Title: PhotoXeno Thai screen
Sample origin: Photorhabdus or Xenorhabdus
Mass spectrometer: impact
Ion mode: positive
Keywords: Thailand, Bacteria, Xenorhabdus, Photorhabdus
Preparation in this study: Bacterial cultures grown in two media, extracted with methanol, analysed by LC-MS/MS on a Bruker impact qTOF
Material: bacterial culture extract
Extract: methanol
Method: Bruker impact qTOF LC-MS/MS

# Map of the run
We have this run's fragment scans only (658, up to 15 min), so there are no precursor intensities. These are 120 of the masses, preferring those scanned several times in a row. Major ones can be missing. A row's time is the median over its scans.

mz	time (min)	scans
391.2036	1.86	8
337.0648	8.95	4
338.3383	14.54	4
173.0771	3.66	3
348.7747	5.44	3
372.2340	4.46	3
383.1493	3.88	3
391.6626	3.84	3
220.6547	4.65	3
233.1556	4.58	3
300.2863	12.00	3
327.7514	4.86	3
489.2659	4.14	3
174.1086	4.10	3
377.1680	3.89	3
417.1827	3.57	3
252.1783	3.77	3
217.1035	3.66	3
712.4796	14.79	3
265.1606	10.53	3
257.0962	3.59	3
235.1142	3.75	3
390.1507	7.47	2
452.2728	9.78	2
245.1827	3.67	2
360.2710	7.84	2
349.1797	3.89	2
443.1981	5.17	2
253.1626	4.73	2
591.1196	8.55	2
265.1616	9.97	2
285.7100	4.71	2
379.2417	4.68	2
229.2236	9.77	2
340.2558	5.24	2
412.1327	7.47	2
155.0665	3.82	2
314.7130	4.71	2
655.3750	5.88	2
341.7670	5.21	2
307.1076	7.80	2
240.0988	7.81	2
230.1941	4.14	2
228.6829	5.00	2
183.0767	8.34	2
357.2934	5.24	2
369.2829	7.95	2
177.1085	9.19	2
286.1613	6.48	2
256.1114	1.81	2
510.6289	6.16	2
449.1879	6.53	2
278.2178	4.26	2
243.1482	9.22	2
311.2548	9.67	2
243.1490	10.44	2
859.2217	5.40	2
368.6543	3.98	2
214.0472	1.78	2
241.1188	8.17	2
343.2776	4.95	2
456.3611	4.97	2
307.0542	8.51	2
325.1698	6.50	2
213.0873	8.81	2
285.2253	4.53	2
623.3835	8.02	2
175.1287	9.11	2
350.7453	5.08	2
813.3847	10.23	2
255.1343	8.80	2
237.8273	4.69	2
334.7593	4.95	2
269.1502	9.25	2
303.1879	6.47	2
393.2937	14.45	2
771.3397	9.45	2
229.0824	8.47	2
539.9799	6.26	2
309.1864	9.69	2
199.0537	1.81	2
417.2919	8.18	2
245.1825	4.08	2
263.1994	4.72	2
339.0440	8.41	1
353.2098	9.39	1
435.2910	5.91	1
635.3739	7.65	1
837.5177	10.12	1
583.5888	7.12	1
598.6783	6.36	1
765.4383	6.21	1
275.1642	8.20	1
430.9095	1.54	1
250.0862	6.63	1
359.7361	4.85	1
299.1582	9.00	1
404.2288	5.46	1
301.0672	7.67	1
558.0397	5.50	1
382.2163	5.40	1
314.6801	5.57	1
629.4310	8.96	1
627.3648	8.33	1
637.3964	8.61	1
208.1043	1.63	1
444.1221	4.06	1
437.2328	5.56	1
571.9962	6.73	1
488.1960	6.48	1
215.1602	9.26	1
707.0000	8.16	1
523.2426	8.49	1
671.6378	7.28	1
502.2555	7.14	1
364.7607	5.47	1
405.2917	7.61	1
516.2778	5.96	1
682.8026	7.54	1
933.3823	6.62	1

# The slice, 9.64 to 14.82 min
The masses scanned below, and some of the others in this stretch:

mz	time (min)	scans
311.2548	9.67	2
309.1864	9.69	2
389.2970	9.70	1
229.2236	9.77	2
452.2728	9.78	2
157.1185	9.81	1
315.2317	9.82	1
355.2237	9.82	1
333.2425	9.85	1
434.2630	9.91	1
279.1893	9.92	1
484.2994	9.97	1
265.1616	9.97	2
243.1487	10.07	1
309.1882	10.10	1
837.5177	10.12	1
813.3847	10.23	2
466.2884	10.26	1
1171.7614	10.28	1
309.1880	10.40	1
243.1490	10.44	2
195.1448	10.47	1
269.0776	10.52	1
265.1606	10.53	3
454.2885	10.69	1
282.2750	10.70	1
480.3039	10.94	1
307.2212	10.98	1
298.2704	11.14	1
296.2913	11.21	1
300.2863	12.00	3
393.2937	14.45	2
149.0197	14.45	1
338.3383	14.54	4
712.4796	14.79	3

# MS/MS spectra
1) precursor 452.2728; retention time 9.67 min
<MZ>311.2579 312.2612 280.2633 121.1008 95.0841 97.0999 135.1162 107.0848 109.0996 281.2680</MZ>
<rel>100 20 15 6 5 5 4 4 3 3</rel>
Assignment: LPE 16:1, C21H42NO7P, [M+H]+; lysophosphatidylethanolamine by its class-specific fragments.
Assigned peaks:
- 311.2579 C19H35O3+
- 280.2633 C18H34NO+
- 121.1008 C9H13+
- 97.0999 C7H13+
- 95.0841 C7H11+

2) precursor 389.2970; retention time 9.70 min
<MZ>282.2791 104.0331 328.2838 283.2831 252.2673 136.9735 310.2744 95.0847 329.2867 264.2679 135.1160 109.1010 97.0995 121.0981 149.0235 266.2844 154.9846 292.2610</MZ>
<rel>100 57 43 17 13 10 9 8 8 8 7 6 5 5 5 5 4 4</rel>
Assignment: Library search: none. Tentative formulas, best first: C20H41N2O5+ 0.24. Small ions: 104.0331 C3H6NO3+, 97.0995 C7H13+.

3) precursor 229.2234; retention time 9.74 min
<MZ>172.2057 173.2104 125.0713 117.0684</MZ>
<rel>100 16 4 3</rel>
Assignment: Likely formula C13H28N2O ([M+H]+, ion C13H29N2O+).
Ranked candidates for C13H28N2O [M+H]+:
- 2-amino-N-undecylacetamide, CCCCCCCCCCCNC(=O)CN: 49%
- something else: 51%
Assigned peaks:
- 172.2057 C11H26N+

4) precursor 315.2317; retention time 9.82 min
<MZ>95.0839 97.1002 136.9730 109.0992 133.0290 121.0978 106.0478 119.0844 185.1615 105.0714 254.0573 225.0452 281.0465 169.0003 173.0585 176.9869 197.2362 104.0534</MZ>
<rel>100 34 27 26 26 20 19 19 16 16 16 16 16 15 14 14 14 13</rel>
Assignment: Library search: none. Tentative formulas, best first: C18H35O2S+ 0.12. Small ions: 106.0478 C3H8NO3+, 97.1002 C7H13+.

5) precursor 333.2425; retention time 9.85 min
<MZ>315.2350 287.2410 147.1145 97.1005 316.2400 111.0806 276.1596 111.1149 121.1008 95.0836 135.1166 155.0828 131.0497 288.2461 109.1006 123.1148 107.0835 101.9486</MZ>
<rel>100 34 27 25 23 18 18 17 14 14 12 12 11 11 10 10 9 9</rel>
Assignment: Tentative composition C21H33O3+.

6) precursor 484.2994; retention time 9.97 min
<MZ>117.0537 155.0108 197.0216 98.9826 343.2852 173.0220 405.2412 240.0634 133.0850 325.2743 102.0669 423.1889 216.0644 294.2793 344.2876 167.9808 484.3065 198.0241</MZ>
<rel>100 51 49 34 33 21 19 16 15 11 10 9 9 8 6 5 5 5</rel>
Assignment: Composition C22H47NO8P+; not identified further. Class: Glycerophospholipids.
Assigned peaks:
- 343.2852 C20H39O4+
- 325.2743 C20H37O3+
- 294.2793 C19H36NO+
- 133.0850 C6H13O3+
- 117.0537 C5H9O3+
- 98.9826 H4O4P+

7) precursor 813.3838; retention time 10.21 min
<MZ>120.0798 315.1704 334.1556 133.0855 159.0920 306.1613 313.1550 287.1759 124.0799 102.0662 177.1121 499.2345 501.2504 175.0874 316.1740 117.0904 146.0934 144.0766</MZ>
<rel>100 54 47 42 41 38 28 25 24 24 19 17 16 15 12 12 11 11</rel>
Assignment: Tentative composition C47H53N6O7+.
Assigned peaks:
- 175.0874 C10H11N2O+
- 159.0920 C10H11N2+
- 144.0766 C5H10N3O2+
- 120.0798 C8H10N+
- 117.0904 C6H13O2+
- 102.0662 C3H8N3O+

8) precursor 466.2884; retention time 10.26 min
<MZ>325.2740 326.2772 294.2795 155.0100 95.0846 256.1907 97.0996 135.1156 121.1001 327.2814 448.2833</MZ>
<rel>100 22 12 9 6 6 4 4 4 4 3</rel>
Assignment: [M+H]+ of LPE 17:1, C22H44NO7P (rule-based lipid annotation).
Assigned peaks:
- 325.2740 C20H37O3+
- 294.2795 C19H36NO+
- 256.1907 C14H26NO3+
- 97.0996 C7H13+
- 95.0846 C7H11+

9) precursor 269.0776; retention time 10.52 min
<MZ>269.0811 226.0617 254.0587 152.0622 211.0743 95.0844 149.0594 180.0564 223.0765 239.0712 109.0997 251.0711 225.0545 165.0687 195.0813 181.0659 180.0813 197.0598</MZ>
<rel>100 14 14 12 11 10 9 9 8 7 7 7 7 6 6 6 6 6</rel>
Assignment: Likely formula C16H12O4 ([M+H]+, ion C16H13O4+).
Assigned peaks:
- 269.0811 precursor
- 251.0711 C16H11O3+
- 239.0712 C15H11O3+
- 225.0545 C14H9O3+
- 223.0765 C15H11O2+
- 211.0743 C14H11O2+
- 197.0598 C13H9O2+
- 195.0813 C14H11O+
- 181.0659 C13H9O+
- 165.0687 C13H9+
- 149.0594 C9H9O2+

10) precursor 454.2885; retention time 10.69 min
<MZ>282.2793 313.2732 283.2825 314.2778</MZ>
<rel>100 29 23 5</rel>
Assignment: Likely the lipid LPE 16:0 (C21H44NO7P, [M+H]+).
Assigned peaks:
- 313.2732 C19H37O3+
- 282.2793 C18H36NO+

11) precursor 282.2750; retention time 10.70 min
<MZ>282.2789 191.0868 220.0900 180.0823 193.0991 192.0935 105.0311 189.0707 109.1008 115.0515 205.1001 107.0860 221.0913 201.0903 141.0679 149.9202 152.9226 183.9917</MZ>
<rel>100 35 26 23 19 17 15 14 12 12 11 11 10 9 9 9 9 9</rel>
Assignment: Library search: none. No formula scored well.

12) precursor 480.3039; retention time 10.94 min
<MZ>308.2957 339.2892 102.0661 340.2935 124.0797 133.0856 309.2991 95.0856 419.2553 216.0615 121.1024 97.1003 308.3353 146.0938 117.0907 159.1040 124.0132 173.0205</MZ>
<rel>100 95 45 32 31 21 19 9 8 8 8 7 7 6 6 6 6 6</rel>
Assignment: LPE 18:1, C23H46NO7P, [M+H]+; lysophosphatidylethanolamine by its class-specific fragments.
Assigned peaks:
- 419.2553 C21H40O6P+
- 339.2892 C21H39O3+
- 308.2957 C20H38NO+
- 216.0615 C5H15NO6P+
- 146.0938 C10H12N+
- 133.0856 C6H13O3+
- 124.0132 C2H7NO3P+
- 117.0907 C6H13O2+
- 97.1003 C7H13+
- 95.0856 C7H11+

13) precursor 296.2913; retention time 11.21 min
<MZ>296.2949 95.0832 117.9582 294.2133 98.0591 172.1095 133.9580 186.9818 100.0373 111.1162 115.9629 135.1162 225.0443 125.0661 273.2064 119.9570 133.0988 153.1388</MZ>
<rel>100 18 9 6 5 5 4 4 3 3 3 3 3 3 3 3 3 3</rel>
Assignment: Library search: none. No formula scored well. Small ions: 111.1162 C8H15+.

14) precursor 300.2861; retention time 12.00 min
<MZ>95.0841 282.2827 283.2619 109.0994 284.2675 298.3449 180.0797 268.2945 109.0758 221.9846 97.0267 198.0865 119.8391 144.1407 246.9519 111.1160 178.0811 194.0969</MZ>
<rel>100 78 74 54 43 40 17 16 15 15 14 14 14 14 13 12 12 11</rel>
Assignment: Composition C18H38NO2+; not identified further.
Assigned peaks:
- 283.2619 C18H35O2+
- 111.1160 C8H15+
- 109.0994 C8H13+
- 95.0841 C7H11+

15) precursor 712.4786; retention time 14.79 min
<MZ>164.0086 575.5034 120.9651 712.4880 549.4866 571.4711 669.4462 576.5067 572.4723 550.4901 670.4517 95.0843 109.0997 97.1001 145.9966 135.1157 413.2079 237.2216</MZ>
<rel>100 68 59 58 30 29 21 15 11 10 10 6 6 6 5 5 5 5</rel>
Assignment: Likely formula C37H72NO8P ([M+Na]+, ion C37H72NNaO8P+). Class: Glycerophospholipids.
Assigned peaks:
- 712.4880 precursor
- 669.4462 C35H67NaO8P+
- 575.5034 C35H68NaO4+
- 571.4711 C35H64NaO4+
- 237.2216 C16H29O+
- 145.9966 C2H6NNaO3P+
- 135.1157 C10H15+
- 97.1001 C7H13+

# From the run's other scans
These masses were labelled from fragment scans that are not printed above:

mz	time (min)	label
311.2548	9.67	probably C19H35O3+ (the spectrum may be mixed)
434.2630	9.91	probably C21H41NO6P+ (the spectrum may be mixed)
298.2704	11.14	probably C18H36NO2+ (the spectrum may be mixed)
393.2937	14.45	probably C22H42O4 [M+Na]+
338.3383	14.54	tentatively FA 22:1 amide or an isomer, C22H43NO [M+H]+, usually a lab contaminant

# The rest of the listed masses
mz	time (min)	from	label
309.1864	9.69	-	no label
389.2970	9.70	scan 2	no label
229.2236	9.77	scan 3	probably C13H28N2O [M+H]+
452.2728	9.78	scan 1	LPE 16:1, C21H42NO7P [M+H]+
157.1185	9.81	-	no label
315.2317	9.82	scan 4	no label
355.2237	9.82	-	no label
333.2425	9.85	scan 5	tentatively C21H33O3+
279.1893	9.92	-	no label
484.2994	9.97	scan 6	C22H47NO8P+
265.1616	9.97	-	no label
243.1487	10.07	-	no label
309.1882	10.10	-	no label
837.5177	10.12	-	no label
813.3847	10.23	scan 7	tentatively C47H53N6O7+
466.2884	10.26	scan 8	LPE 17:1, C22H44NO7P [M+H]+
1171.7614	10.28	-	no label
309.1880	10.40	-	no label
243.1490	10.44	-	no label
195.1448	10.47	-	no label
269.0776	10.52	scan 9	probably C16H12O4 [M+H]+
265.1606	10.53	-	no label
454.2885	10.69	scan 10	likely LPE 16:0, C21H44NO7P [M+H]+
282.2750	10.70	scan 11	no label
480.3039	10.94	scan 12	LPE 18:1, C23H46NO7P [M+H]+
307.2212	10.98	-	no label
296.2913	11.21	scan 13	no label
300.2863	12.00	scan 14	C18H38NO2+
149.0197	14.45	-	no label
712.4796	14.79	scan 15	probably C37H72NO8P [M+Na]+